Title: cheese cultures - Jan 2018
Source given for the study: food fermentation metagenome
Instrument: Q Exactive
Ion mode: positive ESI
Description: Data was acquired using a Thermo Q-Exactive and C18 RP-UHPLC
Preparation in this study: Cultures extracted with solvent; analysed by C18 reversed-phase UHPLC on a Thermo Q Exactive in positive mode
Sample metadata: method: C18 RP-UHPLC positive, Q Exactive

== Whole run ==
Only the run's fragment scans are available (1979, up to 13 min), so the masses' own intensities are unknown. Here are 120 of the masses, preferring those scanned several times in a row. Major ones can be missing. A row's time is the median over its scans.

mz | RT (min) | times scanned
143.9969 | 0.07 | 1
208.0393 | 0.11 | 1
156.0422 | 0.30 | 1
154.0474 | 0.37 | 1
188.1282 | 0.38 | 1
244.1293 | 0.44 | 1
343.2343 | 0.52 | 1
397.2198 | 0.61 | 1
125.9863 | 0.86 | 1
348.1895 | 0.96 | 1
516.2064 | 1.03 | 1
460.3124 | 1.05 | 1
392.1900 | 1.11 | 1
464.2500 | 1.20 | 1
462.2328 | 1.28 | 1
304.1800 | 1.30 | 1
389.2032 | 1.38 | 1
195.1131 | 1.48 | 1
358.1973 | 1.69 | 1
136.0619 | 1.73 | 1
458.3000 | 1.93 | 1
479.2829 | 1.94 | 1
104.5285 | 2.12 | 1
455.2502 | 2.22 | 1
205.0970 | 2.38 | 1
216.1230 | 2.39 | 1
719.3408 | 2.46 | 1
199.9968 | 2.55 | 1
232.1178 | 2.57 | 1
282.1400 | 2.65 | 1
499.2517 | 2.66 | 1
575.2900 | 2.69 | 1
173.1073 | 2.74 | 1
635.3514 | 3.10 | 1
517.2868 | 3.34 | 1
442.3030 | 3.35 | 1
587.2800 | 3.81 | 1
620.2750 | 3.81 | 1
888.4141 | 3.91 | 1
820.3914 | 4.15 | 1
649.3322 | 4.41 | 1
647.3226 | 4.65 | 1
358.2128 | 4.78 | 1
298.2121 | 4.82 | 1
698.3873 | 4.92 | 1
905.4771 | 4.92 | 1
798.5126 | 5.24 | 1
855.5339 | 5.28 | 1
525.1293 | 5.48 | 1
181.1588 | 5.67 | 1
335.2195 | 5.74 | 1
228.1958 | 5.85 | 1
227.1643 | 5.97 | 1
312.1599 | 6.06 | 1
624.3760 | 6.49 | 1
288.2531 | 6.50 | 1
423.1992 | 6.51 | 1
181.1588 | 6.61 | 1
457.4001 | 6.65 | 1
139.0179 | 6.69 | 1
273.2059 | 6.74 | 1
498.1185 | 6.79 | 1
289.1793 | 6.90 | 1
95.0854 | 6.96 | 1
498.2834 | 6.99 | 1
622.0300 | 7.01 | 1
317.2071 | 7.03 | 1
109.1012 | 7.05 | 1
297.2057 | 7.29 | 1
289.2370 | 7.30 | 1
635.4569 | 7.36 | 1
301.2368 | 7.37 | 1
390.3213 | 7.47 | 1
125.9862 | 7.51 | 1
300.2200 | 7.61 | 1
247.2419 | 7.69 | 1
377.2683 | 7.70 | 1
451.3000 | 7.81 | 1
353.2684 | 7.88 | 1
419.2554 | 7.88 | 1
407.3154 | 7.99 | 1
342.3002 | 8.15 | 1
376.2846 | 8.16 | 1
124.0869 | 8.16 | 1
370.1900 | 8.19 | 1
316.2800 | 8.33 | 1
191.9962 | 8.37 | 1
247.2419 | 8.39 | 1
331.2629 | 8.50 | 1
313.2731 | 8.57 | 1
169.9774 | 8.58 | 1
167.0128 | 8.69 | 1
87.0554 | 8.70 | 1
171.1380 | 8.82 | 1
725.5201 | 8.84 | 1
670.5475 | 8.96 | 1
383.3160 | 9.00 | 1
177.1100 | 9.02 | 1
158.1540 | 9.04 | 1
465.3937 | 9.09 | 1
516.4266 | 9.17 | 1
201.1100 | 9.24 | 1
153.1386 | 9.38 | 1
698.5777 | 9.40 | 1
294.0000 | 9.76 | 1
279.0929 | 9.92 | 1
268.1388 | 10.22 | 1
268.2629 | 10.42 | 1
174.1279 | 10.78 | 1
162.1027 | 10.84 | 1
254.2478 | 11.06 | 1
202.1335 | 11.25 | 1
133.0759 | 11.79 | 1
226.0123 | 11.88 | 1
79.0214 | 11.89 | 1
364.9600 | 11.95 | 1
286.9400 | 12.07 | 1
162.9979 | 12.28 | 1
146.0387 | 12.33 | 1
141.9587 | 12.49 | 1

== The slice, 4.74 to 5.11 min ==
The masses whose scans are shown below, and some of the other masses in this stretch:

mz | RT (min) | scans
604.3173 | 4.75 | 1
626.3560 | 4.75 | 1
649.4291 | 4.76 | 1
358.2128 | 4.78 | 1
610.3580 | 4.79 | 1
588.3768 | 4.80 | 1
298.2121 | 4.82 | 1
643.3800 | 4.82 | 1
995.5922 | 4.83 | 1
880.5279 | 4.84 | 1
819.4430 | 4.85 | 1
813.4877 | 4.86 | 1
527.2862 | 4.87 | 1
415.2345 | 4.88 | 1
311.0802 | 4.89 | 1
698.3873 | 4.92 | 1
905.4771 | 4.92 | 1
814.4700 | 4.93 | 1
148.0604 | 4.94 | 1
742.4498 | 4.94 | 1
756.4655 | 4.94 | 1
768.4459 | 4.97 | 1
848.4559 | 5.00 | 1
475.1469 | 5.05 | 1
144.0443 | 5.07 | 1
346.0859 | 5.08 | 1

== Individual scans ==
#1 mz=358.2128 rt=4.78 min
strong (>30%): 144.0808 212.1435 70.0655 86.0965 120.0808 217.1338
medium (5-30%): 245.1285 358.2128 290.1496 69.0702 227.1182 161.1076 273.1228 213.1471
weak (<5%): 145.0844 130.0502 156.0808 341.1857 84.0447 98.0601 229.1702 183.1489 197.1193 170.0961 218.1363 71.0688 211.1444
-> The ion is C20H28N3O3+. Class: Carboxylic acids and derivatives.
Annotated peaks: 358.2128 C20H28N3O3+ precursor | 290.1496 C15H20N3O3+ | 273.1228 C15H17N2O3+ | 245.1285 C14H17N2O2+ | 227.1182 C14H15N2O+ | 217.1338 C13H17N2O+ | 212.1435 C15H18N+ | 161.1076 C10H13N2+ | 156.0808 C11H10N+ | 144.0808 C10H10N+ | 130.0502 C5H8NO3+ | 120.0808 C8H10N+ | 86.0965 C5H12N+ | 70.0655 C4H8N+ | 69.0702 C5H9+

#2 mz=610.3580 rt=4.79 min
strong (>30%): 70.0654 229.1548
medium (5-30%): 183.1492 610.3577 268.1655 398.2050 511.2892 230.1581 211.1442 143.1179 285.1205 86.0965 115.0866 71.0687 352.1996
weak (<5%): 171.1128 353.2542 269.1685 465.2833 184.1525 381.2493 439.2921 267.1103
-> Tentatively CCC(C)C(NC(=O)C(NC(=O)C1CCCN1C(=O)C(N)Cc1ccccc1)C(C)CC)C(=O)NC(C(=O)O)C(C)C or a related isomer (C31H49N5O6, [M+Na]+). Class: Polypeptides. This scan alone may not settle the call.
Annotated peaks: 610.3577 C31H49N5NaO6+ precursor | 511.2892 C26H40N4NaO5+ | 353.2542 C18H33N4O3+ | 352.1996 C19H27N3NaO2+ | 268.1655 C13H22N3O3+ | 229.1548 C11H21N2O3+ | 211.1442 C11H19N2O2+ | 183.1492 C10H19N2O+ | 171.1128 C8H15N2O2+ | 143.1179 C7H15N2O+ | 115.0866 C5H11N2O+ | 86.0965 C5H12N+ | 70.0654 C4H8N+

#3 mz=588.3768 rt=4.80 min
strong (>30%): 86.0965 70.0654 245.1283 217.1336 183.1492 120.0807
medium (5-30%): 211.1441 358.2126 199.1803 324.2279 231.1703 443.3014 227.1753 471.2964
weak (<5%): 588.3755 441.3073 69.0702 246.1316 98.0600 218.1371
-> Elutes with scan 2, and together they fit one molecule, C31H49N5O6, as [M+Na]+ there and [M+H]+ here. Without that clue: Tentatively CCC(C)C(NC(=O)C1CCCN1C(=O)C(N)Cc1ccccc1)C(=O)NC(CC(C)C)C(=O)NC(C(=O)O)C(C)C or a related isomer (C31H49N5O6, [M+H]+). Class: Polypeptides.
Annotated peaks: 588.3755 C31H50N5O6+ precursor | 471.2964 C26H39N4O4+ | 443.3014 C25H39N4O3+ | 358.2126 C20H28N3O3+ | 324.2279 C17H30N3O3+ | 245.1283 C14H17N2O2+ | 231.1703 C11H23N2O3+ | 227.1753 C12H23N2O2+ | 217.1336 C13H17N2O+ | 211.1441 C11H19N2O2+ | 199.1803 C11H23N2O+ | 183.1492 C10H19N2O+ | 120.0807 C8H10N+ | 86.0965 C5H12N+ | 70.0654 C4H8N+

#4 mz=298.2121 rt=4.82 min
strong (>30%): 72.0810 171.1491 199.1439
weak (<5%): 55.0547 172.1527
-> Candidate ion formulas, none certain: C15H28N3O3+, score 0.76. If right, neutral C15H27N3O3, [M+H]+. Assuming C15H28N3O3+: assigned product ions: 199.1439 C10H19N2O2+, 171.1491 C9H19N2O+, 72.0810 C4H10N+. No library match.

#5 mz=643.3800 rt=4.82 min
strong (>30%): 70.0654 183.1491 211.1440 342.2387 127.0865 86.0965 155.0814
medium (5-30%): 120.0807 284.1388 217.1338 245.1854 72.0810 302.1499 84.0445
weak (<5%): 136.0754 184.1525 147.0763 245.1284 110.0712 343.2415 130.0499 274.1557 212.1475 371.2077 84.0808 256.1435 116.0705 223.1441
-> C33H51N6O7+; most likely C33H50N6O7 as [M+H]+. No structure assigned. Class: Polypeptides.
Chance of each structure for C33H50N6O7 [M+H]+: 0.20 CCC(C)C(NC(=O)C(NC(=O)C1CCCN1C(=O)C(Cc1ccccc1)NC(=O)C1CCCN1C(=O)CN)C(C)CC)C(=O)O | 0.08 CCC(C)C(NC(=O)C1CCCN1C(=O)C(Cc1ccccc1)NC(=O)C1CCCN1C(=O)CN)C(=O)NC(CC(C)C)C(=O)O | 0.72 not listed
Annotated peaks: 342.2387 C17H32N3O4+ | 302.1499 C16H20N3O3+ | 284.1388 C16H18N3O2+ | 245.1854 C12H25N2O3+ | 245.1284 C14H17N2O2+ | 217.1338 C13H17N2O+ | 211.1440 C11H19N2O2+ | 183.1491 C10H19N2O+ | 155.0814 C7H11N2O2+ | 147.0763 C5H11N2O3+ | 136.0754 C8H10NO+ | 127.0865 C6H11N2O+ | 120.0807 C8H10N+ | 86.0965 C5H12N+ | 84.0445 C4H6NO+ | 72.0810 C4H10N+ | 70.0654 C4H8N+

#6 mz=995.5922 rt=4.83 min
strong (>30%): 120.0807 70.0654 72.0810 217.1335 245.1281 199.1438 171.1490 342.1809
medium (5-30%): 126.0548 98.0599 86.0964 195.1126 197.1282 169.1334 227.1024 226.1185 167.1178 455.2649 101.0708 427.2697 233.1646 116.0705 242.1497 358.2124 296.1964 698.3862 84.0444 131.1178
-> Ion formula probably C50H79N10O11+.
Annotated peaks: 358.2124 C20H28N3O3+ | 342.1809 C19H24N3O3+ | 296.1964 C15H26N3O3+ | 245.1281 C14H17N2O2+ | 242.1497 C11H20N3O3+ | 233.1646 C14H21N2O+ | 227.1024 C10H15N2O4+ | 226.1185 C10H16N3O3+ | 217.1335 C13H17N2O+ | 199.1438 C10H19N2O2+ | 197.1282 C10H17N2O2+ | 195.1126 C10H15N2O2+ | 171.1490 C9H19N2O+ | 169.1334 C9H17N2O+ | 167.1178 C9H15N2O+ | 131.1178 C6H15N2O+ | 126.0548 C6H8NO2+ | 120.0807 C8H10N+ | 116.0705 C5H10NO2+ | 101.0708 C4H9N2O+ | 98.0599 C5H8NO+ | 86.0964 C5H12N+ | 84.0444 C4H6NO+ | 72.0810 C4H10N+ | 70.0654 C4H8N+

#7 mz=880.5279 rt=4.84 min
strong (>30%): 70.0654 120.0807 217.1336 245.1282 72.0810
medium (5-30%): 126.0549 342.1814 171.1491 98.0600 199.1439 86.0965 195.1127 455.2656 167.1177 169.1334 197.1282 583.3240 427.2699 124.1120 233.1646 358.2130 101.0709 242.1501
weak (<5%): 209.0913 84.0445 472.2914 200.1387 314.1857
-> By mass alone: 171.1491 C9H19N2O+, 169.1334 C9H17N2O+, 167.1177 C9H15N2O+, 126.0549 C6H8NO2+, 124.1120 C8H14N+, 120.0807 C8H10N+, 101.0709 C4H9N2O+, 98.0600 C5H8NO+, 86.0965 C5H12N+, 72.0810 C4H10N+, 70.0654 C4H8N+. Possible markers: 120.0807 (phenylalanine immonium), 86.0965 (leucine or isoleucine immonium), 70.0654 (proline immonium). No confident formula. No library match.

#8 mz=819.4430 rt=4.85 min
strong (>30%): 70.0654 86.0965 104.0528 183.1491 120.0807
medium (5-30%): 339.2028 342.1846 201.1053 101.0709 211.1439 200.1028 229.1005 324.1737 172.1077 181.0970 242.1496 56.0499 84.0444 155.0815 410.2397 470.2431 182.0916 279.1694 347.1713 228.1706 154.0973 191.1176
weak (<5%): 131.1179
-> By mass alone: 172.1077 C7H14N3O2+, 155.0815 C7H11N2O2+, 154.0973 C7H12N3O+, 120.0807 C8H10N+, 101.0709 C4H9N2O+, 86.0965 C5H12N+, 84.0444 C4H6NO+, 70.0654 C4H8N+, 56.0499 C3H6N+. Possible markers: 120.0807 (phenylalanine immonium), 86.0965 (leucine or isoleucine immonium), 70.0654 (proline immonium). No confident formula. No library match.

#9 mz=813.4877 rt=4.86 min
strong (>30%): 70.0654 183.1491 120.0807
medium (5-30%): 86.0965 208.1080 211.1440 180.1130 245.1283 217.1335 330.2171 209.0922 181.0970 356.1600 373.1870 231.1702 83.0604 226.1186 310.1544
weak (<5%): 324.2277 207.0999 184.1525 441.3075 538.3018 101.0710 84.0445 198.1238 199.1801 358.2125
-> By mass alone: 120.0807 C8H10N+, 86.0965 C5H12N+, 83.0604 C4H7N2+, 70.0654 C4H8N+. Possible markers: 120.0807 (phenylalanine immonium), 86.0965 (leucine or isoleucine immonium), 70.0654 (proline immonium). No confident formula. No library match.

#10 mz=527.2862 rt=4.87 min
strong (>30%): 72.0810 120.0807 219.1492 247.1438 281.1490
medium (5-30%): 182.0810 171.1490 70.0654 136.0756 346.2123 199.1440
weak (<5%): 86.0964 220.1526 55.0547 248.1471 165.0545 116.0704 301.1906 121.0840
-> Tentatively Bilaid B, CC(C)C(NC(=O)C(N)Cc1ccccc1)C(=O)NC(C(=O)NC(Cc1ccc(O)cc1)C(=O)O)C(C)C or a related isomer (C28H38N4O6, [M+H]+). Class: Carboxylic acids and derivatives.
Annotated peaks: 346.2123 C19H28N3O3+ | 281.1490 C14H21N2O4+ | 247.1438 C14H19N2O2+ | 219.1492 C13H19N2O+ | 199.1440 C10H19N2O2+ | 182.0810 C9H12NO3+ | 171.1490 C9H19N2O+ | 136.0756 C8H10NO+ | 120.0807 C8H10N+ | 86.0964 C5H12N+ | 72.0810 C4H10N+ | 70.0654 C4H8N+

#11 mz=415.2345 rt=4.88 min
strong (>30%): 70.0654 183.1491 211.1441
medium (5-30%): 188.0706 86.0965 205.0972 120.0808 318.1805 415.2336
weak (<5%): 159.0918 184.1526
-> C22H31N4O4+; most likely C22H30N4O4 as [M+H]+. No structure assigned.
Chance of each structure for C22H30N4O4 [M+H]+: 0.23 CC(C)CC(NC(=O)C1CCCN1)C(=O)NC(Cc1c[nH]c2ccccc12)C(=O)O | 0.10 CCC(C)C(NC(=O)C1CCCN1)C(=O)NC(Cc1c[nH]c2ccccc12)C(=O)O | 0.67 not listed
Annotated peaks: 415.2336 C22H31N4O4+ precursor | 318.1805 C17H24N3O3+ | 211.1441 C11H19N2O2+ | 205.0972 C11H13N2O2+ | 188.0706 C11H10NO2+ | 183.1491 C10H19N2O+ | 120.0808 C8H10N+ | 86.0965 C5H12N+ | 70.0654 C4H8N+

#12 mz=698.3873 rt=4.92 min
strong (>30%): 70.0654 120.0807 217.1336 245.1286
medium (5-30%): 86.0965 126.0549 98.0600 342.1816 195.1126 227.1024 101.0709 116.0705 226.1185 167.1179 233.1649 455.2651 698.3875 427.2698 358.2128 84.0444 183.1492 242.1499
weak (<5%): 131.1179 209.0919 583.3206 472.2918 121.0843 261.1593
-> C35H52N7O8+; most likely C35H51N7O8 as [M+H]+. No structure assigned.
Chance of each structure for C35H51N7O8 [M+H]+: 0.11 CC(C)CC(NC(=O)C(Cc1ccccc1)NC(=O)C1CCCN1C(=O)C1CCCN1)C(=O)NC(CCC(N)=O)C(=O)N1CCCC1C(=O)O (in silico) | 0.04 CCC(C)C(NC(=O)C(Cc1ccccc1)NC(=O)C1CCCN1C(=O)C1CCCN1)C(=O)NC(CCC(N)=O)C(=O)N1CCCC1C(=O)O (in silico) | 0.85 not listed
Annotated peaks: 698.3875 C35H52N7O8+ precursor | 358.2128 C20H28N3O3+ | 342.1816 C19H24N3O3+ | 245.1286 C14H17N2O2+ | 242.1499 C11H20N3O3+ | 233.1649 C14H21N2O+ | 227.1024 C10H15N2O4+ | 226.1185 C10H16N3O3+ | 217.1336 C13H17N2O+ | 209.0919 C10H13N2O3+ | 195.1126 C10H15N2O2+ | 183.1492 C10H19N2O+ | 167.1179 C9H15N2O+ | 131.1179 C6H15N2O+ | 126.0549 C6H8NO2+ | 120.0807 C8H10N+ | 116.0705 C5H10NO2+ | 101.0709 C4H9N2O+ | 98.0600 C5H8NO+ | 86.0965 C5H12N+ | 84.0444 C4H6NO+ | 70.0654 C4H8N+

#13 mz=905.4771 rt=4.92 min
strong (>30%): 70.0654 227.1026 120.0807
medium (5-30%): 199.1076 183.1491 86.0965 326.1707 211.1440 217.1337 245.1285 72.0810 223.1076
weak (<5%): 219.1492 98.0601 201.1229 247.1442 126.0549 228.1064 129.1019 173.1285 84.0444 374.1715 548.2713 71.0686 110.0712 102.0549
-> Ion formula probably C46H65N8O11+. This scan alone may not settle the call.
Annotated peaks: 326.1707 C15H24N3O5+ | 245.1285 C14H17N2O2+ | 227.1026 C10H15N2O4+ | 223.1076 C11H15N2O3+ | 219.1492 C13H19N2O+ | 217.1337 C13H17N2O+ | 211.1440 C11H19N2O2+ | 199.1076 C9H15N2O3+ | 183.1491 C10H19N2O+ | 120.0807 C8H10N+ | 98.0601 C5H8NO+ | 86.0965 C5H12N+ | 72.0810 C4H10N+ | 70.0654 C4H8N+

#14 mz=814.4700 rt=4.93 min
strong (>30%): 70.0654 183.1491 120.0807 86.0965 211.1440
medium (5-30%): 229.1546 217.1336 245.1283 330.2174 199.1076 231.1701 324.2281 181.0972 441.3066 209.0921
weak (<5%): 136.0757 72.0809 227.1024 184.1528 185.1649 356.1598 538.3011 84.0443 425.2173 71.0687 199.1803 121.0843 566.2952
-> By mass alone: 120.0807 C8H10N+, 86.0965 C5H12N+, 70.0654 C4H8N+. Possible markers: 120.0807 (phenylalanine immonium), 86.0965 (leucine or isoleucine immonium), 70.0654 (proline immonium). No confident formula. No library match.

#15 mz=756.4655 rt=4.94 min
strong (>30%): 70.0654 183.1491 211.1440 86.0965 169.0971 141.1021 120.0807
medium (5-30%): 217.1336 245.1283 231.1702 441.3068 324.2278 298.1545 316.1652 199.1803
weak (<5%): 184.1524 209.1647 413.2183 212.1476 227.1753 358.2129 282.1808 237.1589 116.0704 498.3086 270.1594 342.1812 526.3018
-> C39H62N7O8+; most likely C39H61N7O8 as [M+H]+. No structure assigned. Class: Polypeptides.
Annotated peaks: 441.3068 C22H41N4O5+ | 324.2278 C17H30N3O3+ | 316.1652 C17H22N3O3+ | 298.1545 C17H20N3O2+ | 245.1283 C14H17N2O2+ | 231.1702 C11H23N2O3+ | 217.1336 C13H17N2O+ | 211.1440 C11H19N2O2+ | 199.1803 C11H23N2O+ | 183.1491 C10H19N2O+ | 169.0971 C8H13N2O2+ | 141.1021 C7H13N2O+ | 120.0807 C8H10N+ | 86.0965 C5H12N+ | 70.0654 C4H8N+

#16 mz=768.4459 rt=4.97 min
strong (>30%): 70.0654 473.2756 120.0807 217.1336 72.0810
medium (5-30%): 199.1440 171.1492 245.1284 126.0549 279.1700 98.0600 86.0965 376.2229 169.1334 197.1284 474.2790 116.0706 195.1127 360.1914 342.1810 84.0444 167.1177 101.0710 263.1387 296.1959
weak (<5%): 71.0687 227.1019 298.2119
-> By mass alone: 171.1492 C9H19N2O+, 169.1334 C9H17N2O+, 167.1177 C9H15N2O+, 126.0549 C6H8NO2+, 120.0807 C8H10N+, 116.0706 C5H10NO2+, 101.0710 C4H9N2O+, 98.0600 C5H8NO+, 86.0965 C5H12N+, 84.0444 C4H6NO+, 72.0810 C4H10N+, 70.0654 C4H8N+. Possible markers: 120.0807 (phenylalanine immonium), 86.0965 (leucine or isoleucine immonium), 70.0654 (proline immonium). No confident formula. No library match.

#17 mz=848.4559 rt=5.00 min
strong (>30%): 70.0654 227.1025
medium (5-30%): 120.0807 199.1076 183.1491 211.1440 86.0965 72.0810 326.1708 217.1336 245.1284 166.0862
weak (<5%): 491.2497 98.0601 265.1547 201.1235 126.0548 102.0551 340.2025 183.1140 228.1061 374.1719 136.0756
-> C44H62N7O10+; most likely C44H61N7O10 as [M+H]+. No structure assigned. Class: Carboxylic acids and derivatives.
Annotated peaks: 491.2497 C24H35N4O7+ | 326.1708 C15H24N3O5+ | 265.1547 C14H21N2O3+ | 245.1284 C14H17N2O2+ | 227.1025 C10H15N2O4+ | 217.1336 C13H17N2O+ | 211.1440 C11H19N2O2+ | 199.1076 C9H15N2O3+ | 183.1491 C10H19N2O+ | 166.0862 C9H12NO2+ | 120.0807 C8H10N+ | 98.0601 C5H8NO+ | 86.0965 C5H12N+ | 72.0810 C4H10N+ | 70.0654 C4H8N+

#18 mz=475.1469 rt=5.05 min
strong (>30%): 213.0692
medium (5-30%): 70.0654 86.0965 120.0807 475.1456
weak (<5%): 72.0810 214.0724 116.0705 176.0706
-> By mass alone: 120.0807 C8H10N+, 86.0965 C5H12N+, 70.0654 C4H8N+. Possible markers: 70.0654 (proline immonium). Candidate ion formulas, none certain: C22H27N4O4S2+, score 0.28. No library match.

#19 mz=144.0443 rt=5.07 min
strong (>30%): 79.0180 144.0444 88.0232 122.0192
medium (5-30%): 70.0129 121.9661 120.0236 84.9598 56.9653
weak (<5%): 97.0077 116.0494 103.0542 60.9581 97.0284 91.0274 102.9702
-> Ion formula probably C9H6NO+.

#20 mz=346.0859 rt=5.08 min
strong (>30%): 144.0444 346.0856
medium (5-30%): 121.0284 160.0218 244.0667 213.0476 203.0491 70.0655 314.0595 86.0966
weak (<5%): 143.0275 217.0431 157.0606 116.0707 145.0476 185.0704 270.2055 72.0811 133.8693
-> Ion formula probably C16H16N3O4S+.
Annotated peaks: 346.0856 C16H16N3O4S+ precursor | 314.0595 C15H12N3O3S+ | 244.0667 C13H12N2OS+• | 217.0431 C11H9N2OS+ | 213.0476 C12H9N2S+ | 160.0218 C9H6NS+ | 157.0606 C6H9N2O3+ | 144.0444 C9H6NO+ | 143.0275 C5H7N2OS+ | 121.0284 C7H5O2+ | 70.0655 C4H8N+

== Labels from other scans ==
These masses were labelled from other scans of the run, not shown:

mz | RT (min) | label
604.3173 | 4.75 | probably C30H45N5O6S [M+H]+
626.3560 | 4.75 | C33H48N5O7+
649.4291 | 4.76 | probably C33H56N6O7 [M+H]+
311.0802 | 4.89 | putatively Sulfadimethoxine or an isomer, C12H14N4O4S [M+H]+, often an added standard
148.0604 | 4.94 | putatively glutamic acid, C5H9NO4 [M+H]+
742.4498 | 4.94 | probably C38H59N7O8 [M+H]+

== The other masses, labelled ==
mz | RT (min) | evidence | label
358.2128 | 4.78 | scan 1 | C20H28N3O3+
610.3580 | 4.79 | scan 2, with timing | tentatively CCC(C)C(NC(=O)C(NC(=O)C1CCCN1C(=O)C(N)Cc1ccccc1)C(C)CC)C(=O)NC(C(=O)O)C(C)C or an isomer, C31H49N5O6 [M+Na]+, though it may just be [M+Na]+ of the molecule that gives 588.3768 (C31H49N5O6)
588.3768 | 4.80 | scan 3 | tentatively CCC(C)C(NC(=O)C1CCCN1C(=O)C(N)Cc1ccccc1)C(=O)NC(CC(C)C)C(=O)NC(C(=O)O)C(C)C or an isomer, C31H49N5O6 [M+H]+
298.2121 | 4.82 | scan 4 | no label
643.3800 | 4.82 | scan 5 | probably C33H50N6O7 [M+H]+
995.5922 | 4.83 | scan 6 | tentatively C50H79N10O11+
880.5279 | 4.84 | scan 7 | no label
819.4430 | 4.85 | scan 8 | no label
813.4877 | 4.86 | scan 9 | no label
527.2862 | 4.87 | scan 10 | tentatively Bilaid B or an isomer, C28H38N4O6 [M+H]+
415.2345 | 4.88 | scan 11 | probably C22H30N4O4 [M+H]+
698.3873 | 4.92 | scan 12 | probably C35H51N7O8 [M+H]+
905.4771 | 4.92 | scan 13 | tentatively C46H65N8O11+
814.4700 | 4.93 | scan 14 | no label
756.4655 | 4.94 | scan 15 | probably C39H61N7O8 [M+H]+
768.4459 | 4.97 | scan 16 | no label
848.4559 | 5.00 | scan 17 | probably C44H61N7O10 [M+H]+
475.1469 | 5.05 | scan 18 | no label
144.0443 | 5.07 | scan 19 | tentatively C9H6NO+
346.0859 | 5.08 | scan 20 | tentatively C16H16N3O4S+